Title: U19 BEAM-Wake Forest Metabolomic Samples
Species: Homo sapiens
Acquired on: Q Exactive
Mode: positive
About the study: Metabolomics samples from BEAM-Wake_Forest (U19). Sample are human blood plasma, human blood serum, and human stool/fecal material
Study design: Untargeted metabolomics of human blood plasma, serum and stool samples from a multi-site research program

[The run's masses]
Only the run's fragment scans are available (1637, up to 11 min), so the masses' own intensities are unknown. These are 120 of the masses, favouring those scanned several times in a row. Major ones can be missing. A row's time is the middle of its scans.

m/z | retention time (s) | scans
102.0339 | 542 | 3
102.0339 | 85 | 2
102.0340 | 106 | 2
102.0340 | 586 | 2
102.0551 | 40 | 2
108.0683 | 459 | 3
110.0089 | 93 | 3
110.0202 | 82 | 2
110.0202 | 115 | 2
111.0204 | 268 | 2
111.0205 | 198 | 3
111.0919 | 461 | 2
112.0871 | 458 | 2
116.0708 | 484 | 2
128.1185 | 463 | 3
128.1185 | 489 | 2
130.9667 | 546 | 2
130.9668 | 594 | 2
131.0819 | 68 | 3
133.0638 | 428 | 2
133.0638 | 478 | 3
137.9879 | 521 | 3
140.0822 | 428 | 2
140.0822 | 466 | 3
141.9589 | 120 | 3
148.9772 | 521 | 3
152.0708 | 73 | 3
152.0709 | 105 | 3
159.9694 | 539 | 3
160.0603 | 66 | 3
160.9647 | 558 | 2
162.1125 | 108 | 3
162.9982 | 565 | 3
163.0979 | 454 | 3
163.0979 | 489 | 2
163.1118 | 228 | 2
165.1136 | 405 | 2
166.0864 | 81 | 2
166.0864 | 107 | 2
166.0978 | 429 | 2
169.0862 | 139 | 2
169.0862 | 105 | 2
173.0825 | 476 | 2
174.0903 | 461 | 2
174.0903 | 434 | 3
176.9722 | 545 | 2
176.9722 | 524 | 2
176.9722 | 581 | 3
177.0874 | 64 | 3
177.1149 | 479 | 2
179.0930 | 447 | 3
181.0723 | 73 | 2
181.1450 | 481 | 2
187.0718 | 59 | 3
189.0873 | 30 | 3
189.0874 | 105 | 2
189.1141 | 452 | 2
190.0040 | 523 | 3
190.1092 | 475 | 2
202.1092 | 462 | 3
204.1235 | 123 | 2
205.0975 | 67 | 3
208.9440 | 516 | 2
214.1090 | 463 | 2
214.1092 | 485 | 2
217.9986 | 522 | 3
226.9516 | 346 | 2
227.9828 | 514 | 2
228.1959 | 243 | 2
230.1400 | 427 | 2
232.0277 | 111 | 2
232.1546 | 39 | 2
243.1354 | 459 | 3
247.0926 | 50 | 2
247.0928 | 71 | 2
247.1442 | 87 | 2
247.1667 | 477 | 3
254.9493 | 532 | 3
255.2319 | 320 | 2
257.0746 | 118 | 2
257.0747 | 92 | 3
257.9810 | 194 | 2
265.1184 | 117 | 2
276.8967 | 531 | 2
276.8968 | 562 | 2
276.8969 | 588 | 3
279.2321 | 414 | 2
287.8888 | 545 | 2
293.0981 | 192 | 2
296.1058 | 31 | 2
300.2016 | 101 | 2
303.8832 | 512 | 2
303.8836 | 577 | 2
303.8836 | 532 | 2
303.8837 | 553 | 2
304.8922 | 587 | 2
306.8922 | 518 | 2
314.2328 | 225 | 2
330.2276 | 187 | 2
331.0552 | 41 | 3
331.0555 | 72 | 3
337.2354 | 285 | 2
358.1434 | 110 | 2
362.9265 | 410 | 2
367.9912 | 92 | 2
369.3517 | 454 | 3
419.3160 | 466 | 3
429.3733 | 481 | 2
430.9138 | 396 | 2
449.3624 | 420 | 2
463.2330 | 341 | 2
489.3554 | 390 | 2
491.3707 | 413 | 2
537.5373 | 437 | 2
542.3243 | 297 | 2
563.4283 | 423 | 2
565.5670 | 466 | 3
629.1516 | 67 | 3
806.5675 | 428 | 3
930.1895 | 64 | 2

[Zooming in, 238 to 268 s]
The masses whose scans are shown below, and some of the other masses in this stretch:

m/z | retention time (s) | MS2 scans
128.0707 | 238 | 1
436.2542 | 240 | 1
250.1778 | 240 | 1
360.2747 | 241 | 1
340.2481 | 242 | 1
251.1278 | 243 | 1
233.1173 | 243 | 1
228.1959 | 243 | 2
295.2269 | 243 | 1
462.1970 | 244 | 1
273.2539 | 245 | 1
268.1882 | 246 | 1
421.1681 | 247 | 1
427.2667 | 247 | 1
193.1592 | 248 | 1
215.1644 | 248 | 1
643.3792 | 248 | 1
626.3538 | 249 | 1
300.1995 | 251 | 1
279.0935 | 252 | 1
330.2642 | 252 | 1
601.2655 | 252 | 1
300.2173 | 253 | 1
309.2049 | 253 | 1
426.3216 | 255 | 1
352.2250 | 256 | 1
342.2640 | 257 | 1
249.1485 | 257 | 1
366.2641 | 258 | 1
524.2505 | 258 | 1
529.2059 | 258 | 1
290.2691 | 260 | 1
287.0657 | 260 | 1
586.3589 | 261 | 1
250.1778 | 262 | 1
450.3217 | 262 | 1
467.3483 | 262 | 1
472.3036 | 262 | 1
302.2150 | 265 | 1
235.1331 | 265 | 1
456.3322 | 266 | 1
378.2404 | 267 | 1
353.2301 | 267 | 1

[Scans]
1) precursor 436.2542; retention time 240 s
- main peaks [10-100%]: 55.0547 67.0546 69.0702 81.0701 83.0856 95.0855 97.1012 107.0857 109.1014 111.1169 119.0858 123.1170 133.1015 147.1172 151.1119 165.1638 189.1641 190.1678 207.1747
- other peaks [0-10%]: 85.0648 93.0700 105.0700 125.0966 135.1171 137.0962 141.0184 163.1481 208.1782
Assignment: Likely formula C20H34O9 ([M+NH4]+, ion C20H38NO9+).
Annotated peaks:
- m/z 207.1747 C14H23O+
- m/z 189.1641 C14H21+
- m/z 165.1638 C12H21+
- m/z 163.1481 C12H19+
- m/z 151.1119 C10H15O+
- m/z 147.1172 C11H15+
- m/z 141.0184 C6H5O4+
- m/z 137.0962 C9H13O+
- m/z 135.1171 C10H15+
- m/z 133.1015 C10H13+
- m/z 125.0966 C8H13O+
- m/z 123.1170 C9H15+
- m/z 119.0858 C9H11+
- m/z 111.1169 C8H15+
- m/z 109.1014 C8H13+
- m/z 107.0857 C8H11+
- m/z 105.0700 C8H9+
- m/z 97.1012 C7H13+
- m/z 95.0855 C7H11+
- m/z 93.0700 C7H9+
- m/z 85.0648 C5H9O+
- m/z 83.0856 C6H11+
- m/z 81.0701 C6H9+
- m/z 69.0702 C5H9+
- m/z 67.0546 C5H7+
- m/z 55.0547 C4H7+

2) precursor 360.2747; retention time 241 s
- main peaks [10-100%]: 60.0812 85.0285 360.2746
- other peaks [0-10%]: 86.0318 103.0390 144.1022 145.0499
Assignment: CAR 12:0;O, C19H37NO5, [M+H]+; acylcarnitine by its class-specific fragments.
Annotated peaks:
- m/z 360.2746 C19H38NO5+ precursor
- m/z 145.0499 C6H9O4+
- m/z 144.1022 C7H14NO2+
- m/z 103.0390 C4H7O3+
- m/z 85.0285 C4H5O2+
- m/z 60.0812 C3H10N+

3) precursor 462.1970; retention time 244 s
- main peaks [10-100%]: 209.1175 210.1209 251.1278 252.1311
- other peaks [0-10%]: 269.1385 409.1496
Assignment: Likely formula C20H28O11 ([M+NH4]+, ion C20H32NO11+).
Annotated peaks:
- m/z 409.1496 C20H25O9+ (2 H2O + NH3 lost)
- m/z 269.1385 C14H21O5+
- m/z 251.1278 C14H19O4+
- m/z 209.1175 C12H17O3+

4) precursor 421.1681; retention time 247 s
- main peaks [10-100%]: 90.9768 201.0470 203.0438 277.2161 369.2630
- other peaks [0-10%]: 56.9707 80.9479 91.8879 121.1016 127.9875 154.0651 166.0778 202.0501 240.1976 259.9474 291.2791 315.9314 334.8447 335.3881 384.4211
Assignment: Likely formula C25H25ClN2O2 ([M+H]+, ion C25H26ClN2O2+). Class: Benzene and substituted derivatives. This scan alone may not settle the call.
Annotated peaks:
- m/z 201.0470 C13H10Cl+
- m/z 154.0651 C11H8N+
- m/z 121.1016 C9H13+
Ranked candidates for C25H25ClN2O2 [M+H]+:
- 11% O=C(O)c1ccc(CN2CCN(C(c3ccccc3)c3ccc(Cl)cc3)CC2)cc1
- 5% Clc1ccc(C(c2ccccc2)N2CCN(Cc3ccc4c(c3)OCO4)CC2)cc1 (in silico)
- 84% not listed

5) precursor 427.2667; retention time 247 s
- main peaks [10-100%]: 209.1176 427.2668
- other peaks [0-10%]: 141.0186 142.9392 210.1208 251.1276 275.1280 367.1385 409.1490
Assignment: Likely formula C21H40O7 ([M+Na]+, ion C21H40NaO7+). Class: Fatty Acyls. Another ion of the same compound would help confirm this.
Annotated peaks:
- m/z 427.2668 C21H40NaO7+ precursor
- m/z 209.1176 C12H17O3+
- m/z 141.0186 C6H5O4+

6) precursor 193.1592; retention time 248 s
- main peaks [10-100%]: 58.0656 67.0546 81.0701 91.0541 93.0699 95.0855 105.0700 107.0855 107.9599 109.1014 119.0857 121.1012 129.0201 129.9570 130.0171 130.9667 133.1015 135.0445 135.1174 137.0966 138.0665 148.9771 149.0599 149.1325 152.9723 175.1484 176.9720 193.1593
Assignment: The ion is C13H21O+. May be an in-source fragment.
Annotated peaks:
- m/z 193.1593 C13H21O+ precursor
- m/z 175.1484 C13H19+ (H2O lost)
- m/z 149.1325 C11H17+ (C2H4O lost)
- m/z 137.0966 C9H13O+ (C4H8 lost)
- m/z 135.1174 C10H15+ (C3H6O lost)
- m/z 133.1015 C10H13+ (C3H8O lost)
- m/z 121.1012 C9H13+ (C4H8O lost)
- m/z 119.0857 C9H11+ (C4H10O lost)
- m/z 109.1014 C8H13+ (C5H8O lost)
- m/z 107.0855 C8H11+ (C5H10O lost)
- m/z 105.0700 C8H9+ (C5H12O lost)
- m/z 95.0855 C7H11+ (C6H10O lost)
- m/z 93.0699 C7H9+
- m/z 91.0541 C7H7+
- m/z 81.0701 C6H9+
- m/z 67.0546 C5H7+

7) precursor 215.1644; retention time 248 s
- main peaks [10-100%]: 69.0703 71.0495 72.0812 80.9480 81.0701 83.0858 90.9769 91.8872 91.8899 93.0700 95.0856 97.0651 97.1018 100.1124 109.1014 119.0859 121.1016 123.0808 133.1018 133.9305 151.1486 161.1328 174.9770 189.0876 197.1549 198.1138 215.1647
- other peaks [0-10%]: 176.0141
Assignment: Likely formula C12H22O3 ([M+H]+, ion C12H23O3+).
Annotated peaks:
- m/z 215.1647 C12H23O3+ precursor
- m/z 197.1549 C12H21O2+ (H2O lost)
- m/z 161.1328 C12H17+ (3 H2O lost)
- m/z 151.1486 C11H19+ (CH2O2 + H2O lost)
- m/z 133.1018 C10H13+
- m/z 121.1016 C9H13+
- m/z 119.0859 C9H11+
- m/z 109.1014 C8H13+
- m/z 97.1018 C7H13+
- m/z 97.0651 C6H9O+
- m/z 95.0856 C7H11+
- m/z 93.0700 C7H9+
- m/z 83.0858 C6H11+
- m/z 81.0701 C6H9+
- m/z 71.0495 C4H7O+
- m/z 69.0703 C5H9+
Ranked candidates for C12H22O3 [M+H]+:
- 5% 11-Oxododecanoic acid, CC(=O)CCCCCCCCCC(=O)O
- 5% 12-oxododecanoic acid, O=CCCCCCCCCCCC(=O)O
- 90% not listed

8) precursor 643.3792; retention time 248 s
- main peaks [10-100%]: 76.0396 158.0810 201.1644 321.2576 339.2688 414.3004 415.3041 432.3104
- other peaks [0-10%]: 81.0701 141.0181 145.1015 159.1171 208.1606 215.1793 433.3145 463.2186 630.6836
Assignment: Likely formula C32H51NO11 ([M+NH4]+, ion C32H55N2O11+). Class: Steroids and steroid derivatives.
Annotated peaks:
- m/z 463.2186 C21H35O11+
- m/z 432.3104 C26H42NO4+
- m/z 414.3004 C26H40NO3+
- m/z 339.2688 C24H35O+
- m/z 321.2576 C24H33+
- m/z 215.1793 C16H23+
- m/z 201.1644 C15H21+
- m/z 159.1171 C12H15+
- m/z 158.0810 C7H12NO3+
- m/z 145.1015 C11H13+
- m/z 141.0181 C6H5O4+
- m/z 81.0701 C6H9+
- m/z 76.0396 C2H6NO2+

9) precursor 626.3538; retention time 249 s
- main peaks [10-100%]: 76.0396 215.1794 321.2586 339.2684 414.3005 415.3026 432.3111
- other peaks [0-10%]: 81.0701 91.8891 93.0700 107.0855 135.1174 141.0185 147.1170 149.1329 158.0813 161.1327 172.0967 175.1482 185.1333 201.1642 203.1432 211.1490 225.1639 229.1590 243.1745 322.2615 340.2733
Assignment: Elutes with scan 8, and together they fit one molecule, C32H51NO11, as [M+NH4]+ there and [M+H]+ here. That would make the ion C32H52NO11+.
Annotated peaks:
- m/z 432.3111 C26H42NO4+
- m/z 414.3005 C26H40NO3+
- m/z 339.2684 C24H35O+
- m/z 321.2586 C24H33+
- m/z 243.1745 C17H23O+
- m/z 229.1590 C16H21O+
- m/z 225.1639 C17H21+
- m/z 215.1794 C16H23+
- m/z 211.1490 C16H19+
- m/z 203.1432 C14H19O+
- m/z 201.1642 C15H21+
- m/z 185.1333 C14H17+
- m/z 175.1482 C13H19+
- m/z 172.0967 C8H14NO3+
- m/z 161.1327 C12H17+
- m/z 158.0813 C7H12NO3+
- m/z 149.1329 C11H17+
- m/z 147.1170 C11H15+
- m/z 141.0185 C6H5O4+
- m/z 135.1174 C10H15+
- m/z 107.0855 C8H11+
- m/z 93.0700 C7H9+
- m/z 81.0701 C6H9+
- m/z 76.0396 C2H6NO2+
Ranked candidates for C32H51NO11 [M+H]+:
- 17% Glycochenodeoxycholic acid 3-glucuronide, CC(CCC(=O)NCC(=O)O)C1CCC2C3C(O)CC4CC(OC5OC(C(=O)O)C(O)C(O)C5O)CCC4(C)C3CCC12C
- 12% CC(CCC(=O)NCC(=O)O)C1CCC2C3CCC4CC(OC5OC(C(=O)O)C(O)C(O)C5O)CCC4(C)C3CC(O)C12C (in silico)
- 71% not listed

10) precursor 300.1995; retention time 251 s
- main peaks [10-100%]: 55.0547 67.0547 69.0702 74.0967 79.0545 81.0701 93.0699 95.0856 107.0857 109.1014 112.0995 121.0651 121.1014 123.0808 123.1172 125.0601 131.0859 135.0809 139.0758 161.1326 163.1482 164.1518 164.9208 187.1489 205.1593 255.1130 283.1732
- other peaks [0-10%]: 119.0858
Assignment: The ion is C16H30NO2S+.
Annotated peaks:
- m/z 283.1732 C16H27O2S+ (NH3 lost)
- m/z 205.1593 C14H21O+
- m/z 187.1489 C14H19+
- m/z 163.1482 C12H19+
- m/z 161.1326 C12H17+
- m/z 139.0758 C8H11O2+
- m/z 135.0809 C9H11O+
- m/z 131.0859 C10H11+
- m/z 125.0601 C7H9O2+
- m/z 123.1172 C9H15+
- m/z 123.0808 C8H11O+
- m/z 121.1014 C9H13+
- m/z 121.0651 C8H9O+
- m/z 119.0858 C9H11+
- m/z 109.1014 C8H13+
- m/z 107.0857 C8H11+
- m/z 95.0856 C7H11+
- m/z 93.0699 C7H9+
- m/z 81.0701 C6H9+
- m/z 79.0545 C6H7+
- m/z 74.0967 C4H12N+
- m/z 69.0702 C5H9+
- m/z 67.0547 C5H7+
- m/z 55.0547 C4H7+

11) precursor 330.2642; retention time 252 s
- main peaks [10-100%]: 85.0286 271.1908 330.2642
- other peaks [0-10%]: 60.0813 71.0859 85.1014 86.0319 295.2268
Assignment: CAR 11:0, C18H35NO4, [M+H]+; acylcarnitine by its class-specific fragments.
Annotated peaks:
- m/z 330.2642 C18H36NO4+ precursor
- m/z 295.2268 C18H31O3+ (H2O + NH3 lost)
- m/z 271.1908 C15H27O4+ (C3H9N lost)
- m/z 85.1014 C6H13+
- m/z 85.0286 C4H5O2+
- m/z 71.0859 C5H11+
- m/z 60.0813 C3H10N+

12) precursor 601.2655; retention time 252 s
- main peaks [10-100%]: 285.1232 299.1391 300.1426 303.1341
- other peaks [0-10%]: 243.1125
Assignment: The ion is C33H37N4O7+.
Annotated peaks:
- m/z 303.1341 C16H19N2O4+
- m/z 299.1391 C17H19N2O3+
- m/z 285.1232 C16H17N2O3+
- m/z 243.1125 C14H15N2O2+

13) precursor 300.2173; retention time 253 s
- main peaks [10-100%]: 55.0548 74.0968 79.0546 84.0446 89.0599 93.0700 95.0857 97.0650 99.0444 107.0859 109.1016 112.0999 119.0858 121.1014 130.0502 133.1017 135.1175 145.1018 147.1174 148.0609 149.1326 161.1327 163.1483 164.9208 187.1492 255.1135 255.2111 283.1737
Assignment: Tentative composition C16H30NO4+.
Annotated peaks:
- m/z 187.1492 C14H19+
- m/z 163.1483 C12H19+
- m/z 161.1327 C12H17+
- m/z 149.1326 C11H17+
- m/z 148.0609 C5H10NO4+
- m/z 147.1174 C11H15+
- m/z 145.1018 C11H13+
- m/z 135.1175 C10H15+
- m/z 133.1017 C10H13+
- m/z 130.0502 C5H8NO3+
- m/z 121.1014 C9H13+
- m/z 119.0858 C9H11+
- m/z 109.1016 C8H13+
- m/z 107.0859 C8H11+
- m/z 99.0444 C5H7O2+
- m/z 97.0650 C6H9O+
- m/z 95.0857 C7H11+
- m/z 93.0700 C7H9+
- m/z 84.0446 C4H6NO+
- m/z 79.0546 C6H7+
- m/z 74.0968 C4H12N+
- m/z 55.0548 C4H7+

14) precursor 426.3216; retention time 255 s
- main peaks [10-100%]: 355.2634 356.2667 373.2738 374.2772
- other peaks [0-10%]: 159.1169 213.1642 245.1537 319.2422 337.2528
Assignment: Neutral formula C24H40O5 ([M+NH4]+); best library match cholic acid, SMILES CC(CCC(=O)O)C1CCC2C3C(O)CC4CC(O)CCC4(C)C3CC(O)C12C.
Annotated peaks:
- m/z 373.2738 C24H37O3+ (2 H2O + NH3 lost)
- m/z 355.2634 C24H35O2+
- m/z 337.2528 C24H33O+
- m/z 213.1642 C16H21+
- m/z 159.1169 C12H15+

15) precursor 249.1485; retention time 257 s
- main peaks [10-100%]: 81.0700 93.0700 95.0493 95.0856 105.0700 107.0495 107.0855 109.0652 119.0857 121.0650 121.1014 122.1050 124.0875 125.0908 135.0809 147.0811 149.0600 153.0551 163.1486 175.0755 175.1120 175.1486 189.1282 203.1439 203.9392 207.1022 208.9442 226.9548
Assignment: The ion is C15H21O3+.
Annotated peaks:
- m/z 207.1022 C12H15O3+ (C3H6 lost)
- m/z 203.1439 C14H19O+ (CH2O2 lost)
- m/z 189.1282 C13H17O+ (C2H4O2 lost)
- m/z 175.1486 C13H19+ (C2H2O3 lost)
- m/z 175.1120 C12H15O+ (C3H6O2 lost)
- m/z 175.0755 C11H11O2+ (C4H10O lost)
- m/z 163.1486 C12H19+ (C3H2O3 lost)
- m/z 153.0551 C8H9O3+ (C7H12 lost)
- m/z 149.0600 C9H9O2+
- m/z 147.0811 C10H11O+
- m/z 135.0809 C9H11O+
- m/z 121.1014 C9H13+
- m/z 121.0650 C8H9O+
- m/z 119.0857 C9H11+
- m/z 109.0652 C7H9O+
- m/z 107.0855 C8H11+
- m/z 107.0495 C7H7O+
- m/z 105.0700 C8H9+
- m/z 95.0856 C7H11+
- m/z 95.0493 C6H7O+
- m/z 93.0700 C7H9+
- m/z 81.0700 C6H9+

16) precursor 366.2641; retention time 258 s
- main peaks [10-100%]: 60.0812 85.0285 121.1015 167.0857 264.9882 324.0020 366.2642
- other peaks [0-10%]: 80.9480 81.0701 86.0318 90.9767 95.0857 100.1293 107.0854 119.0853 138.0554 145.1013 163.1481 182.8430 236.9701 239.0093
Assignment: Probably CAR 14:3, C21H35NO4, as [M+H]+.
Annotated peaks:
- m/z 366.2642 C21H36NO4+ precursor
- m/z 167.0857 C13H11+
- m/z 163.1481 C12H19+
- m/z 145.1013 C11H13+
- m/z 138.0554 C7H8NO2+
- m/z 121.1015 C9H13+
- m/z 119.0853 C9H11+
- m/z 107.0854 C8H11+
- m/z 95.0857 C7H11+
- m/z 85.0285 C4H5O2+
- m/z 81.0701 C6H9+
- m/z 60.0812 C3H10N+

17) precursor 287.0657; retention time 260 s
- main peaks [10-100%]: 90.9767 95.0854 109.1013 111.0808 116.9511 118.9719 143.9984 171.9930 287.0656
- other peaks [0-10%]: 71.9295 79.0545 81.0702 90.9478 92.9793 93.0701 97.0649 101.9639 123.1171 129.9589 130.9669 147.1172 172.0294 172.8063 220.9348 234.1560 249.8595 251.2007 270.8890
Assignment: Fragments with one fitting formula: 97.0649 C6H9O+, 93.0701 C7H9+, 81.0702 C6H9+, 79.0545 C6H7+.

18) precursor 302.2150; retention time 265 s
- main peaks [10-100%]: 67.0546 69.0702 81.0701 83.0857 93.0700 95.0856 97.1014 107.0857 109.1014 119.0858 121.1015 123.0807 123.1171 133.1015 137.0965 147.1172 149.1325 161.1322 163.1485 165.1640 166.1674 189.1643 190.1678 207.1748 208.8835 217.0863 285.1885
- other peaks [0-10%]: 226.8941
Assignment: Tentative composition C16H32NO2S+.
Annotated peaks:
- m/z 285.1885 C16H29O2S+ (NH3 lost)
- m/z 207.1748 C14H23O+
- m/z 189.1643 C14H21+
- m/z 165.1640 C12H21+
- m/z 163.1485 C12H19+
- m/z 161.1322 C12H17+
- m/z 149.1325 C11H17+
- m/z 147.1172 C11H15+
- m/z 137.0965 C9H13O+
- m/z 133.1015 C10H13+
- m/z 123.1171 C9H15+
- m/z 123.0807 C8H11O+
- m/z 121.1015 C9H13+
- m/z 119.0858 C9H11+
- m/z 109.1014 C8H13+
- m/z 107.0857 C8H11+
- m/z 97.1014 C7H13+
- m/z 95.0856 C7H11+
- m/z 93.0700 C7H9+
- m/z 83.0857 C6H11+
- m/z 81.0701 C6H9+
- m/z 69.0702 C5H9+
- m/z 67.0546 C5H7+

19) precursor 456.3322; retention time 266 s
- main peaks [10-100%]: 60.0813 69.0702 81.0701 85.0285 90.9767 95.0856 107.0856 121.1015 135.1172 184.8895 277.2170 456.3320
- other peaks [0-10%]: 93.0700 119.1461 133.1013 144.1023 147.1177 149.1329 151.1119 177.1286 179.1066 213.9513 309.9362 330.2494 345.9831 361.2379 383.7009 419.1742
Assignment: CAR 18:2;O2, C25H45NO6, [M+H]+; acylcarnitine by its class-specific fragments.
Annotated peaks:
- m/z 456.3320 C25H46NO6+ precursor
- m/z 361.2379 C22H33O4+
- m/z 277.2170 C18H29O2+
- m/z 179.1066 C11H15O2+
- m/z 177.1286 C12H17O+
- m/z 151.1119 C10H15O+
- m/z 149.1329 C11H17+
- m/z 147.1177 C11H15+
- m/z 144.1023 C7H14NO2+
- m/z 135.1172 C10H15+
- m/z 133.1013 C10H13+
- m/z 121.1015 C9H13+
- m/z 107.0856 C8H11+
- m/z 95.0856 C7H11+
- m/z 93.0700 C7H9+
- m/z 85.0285 C4H5O2+
- m/z 81.0701 C6H9+
- m/z 69.0702 C5H9+
- m/z 60.0813 C3H10N+

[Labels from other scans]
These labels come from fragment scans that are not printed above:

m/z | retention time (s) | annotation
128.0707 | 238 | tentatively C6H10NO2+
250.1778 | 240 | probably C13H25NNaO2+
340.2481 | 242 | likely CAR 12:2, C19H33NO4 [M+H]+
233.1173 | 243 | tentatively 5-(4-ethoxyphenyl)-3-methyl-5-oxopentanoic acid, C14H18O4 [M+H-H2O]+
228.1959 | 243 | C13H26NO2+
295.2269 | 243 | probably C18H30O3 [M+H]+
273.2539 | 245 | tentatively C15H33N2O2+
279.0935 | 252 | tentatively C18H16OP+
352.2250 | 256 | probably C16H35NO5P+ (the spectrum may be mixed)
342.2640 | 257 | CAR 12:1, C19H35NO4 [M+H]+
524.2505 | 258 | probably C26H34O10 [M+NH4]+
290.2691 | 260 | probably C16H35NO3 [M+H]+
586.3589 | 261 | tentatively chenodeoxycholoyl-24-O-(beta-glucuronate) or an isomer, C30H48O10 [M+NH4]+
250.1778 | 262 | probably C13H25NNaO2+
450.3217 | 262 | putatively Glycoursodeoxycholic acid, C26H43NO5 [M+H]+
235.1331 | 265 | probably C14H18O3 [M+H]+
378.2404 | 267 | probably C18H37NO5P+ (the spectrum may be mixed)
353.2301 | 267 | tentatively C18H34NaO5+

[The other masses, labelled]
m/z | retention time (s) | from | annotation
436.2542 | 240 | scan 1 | probably C20H34O9 [M+NH4]+
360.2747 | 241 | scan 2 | CAR 12:0;O, C19H37NO5 [M+H]+
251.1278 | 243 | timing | probably [M+H]+ of the molecule that gives 233.1173 (C14H18O4)
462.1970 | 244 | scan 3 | probably C20H28O11 [M+NH4]+
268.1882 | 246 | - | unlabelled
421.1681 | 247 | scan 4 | probably C25H25ClN2O2 [M+H]+
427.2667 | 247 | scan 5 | probably C21H40O7 [M+Na]+
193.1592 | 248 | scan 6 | C13H21O+
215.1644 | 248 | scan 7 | probably C12H22O3 [M+H]+
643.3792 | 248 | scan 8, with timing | probably [M+NH4]+ of the molecule that gives 626.3538 (C32H51NO11)
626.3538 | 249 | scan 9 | probably C32H51NO11 [M+H]+
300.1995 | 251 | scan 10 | C16H30NO2S+
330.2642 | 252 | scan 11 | CAR 11:0, C18H35NO4 [M+H]+
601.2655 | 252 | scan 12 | C33H37N4O7+
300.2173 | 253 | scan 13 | tentatively C16H30NO4+
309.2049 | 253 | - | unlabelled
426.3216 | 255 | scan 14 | putatively cholic acid, C24H40O5 [M+NH4]+
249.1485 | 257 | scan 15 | C15H21O3+
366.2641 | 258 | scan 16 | likely CAR 14:3, C21H35NO4 [M+H]+
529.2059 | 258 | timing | probably [M+Na]+ of the molecule that gives 524.2505 (C26H34O10)
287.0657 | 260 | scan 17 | unlabelled
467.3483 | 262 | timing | probably [M+NH4]+ of the molecule that gives 450.3217 (putatively Glycoursodeoxycholic acid)
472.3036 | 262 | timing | probably [M+Na]+ of the molecule that gives 450.3217 (putatively Glycoursodeoxycholic acid)
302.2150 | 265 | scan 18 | tentatively C16H32NO2S+
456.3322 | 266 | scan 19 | CAR 18:2;O2, C25H45NO6 [M+H]+

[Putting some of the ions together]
- At 243 s, 2 masses probably come from one molecule, tentatively 5-(4-ethoxyphenyl)-3-methyl-5-oxopentanoic acid (C14H18O4): 233.1173 [M+H-H2O]+ and 251.1278 [M+H]+.
- At 249 s, 2 masses probably come from one molecule, C32H51NO11: 626.3538 [M+H]+ and 643.3792 [M+NH4]+.
- At 258 s, 2 masses probably come from one molecule, C26H34O10: 524.2505 [M+NH4]+ and 529.2059 [M+Na]+.
- At 262 s, 3 masses probably come from one molecule, putatively Glycoursodeoxycholic acid (C26H43NO5): 450.3217 [M+H]+, 472.3036 [M+Na]+ and 467.3483 [M+NH4]+.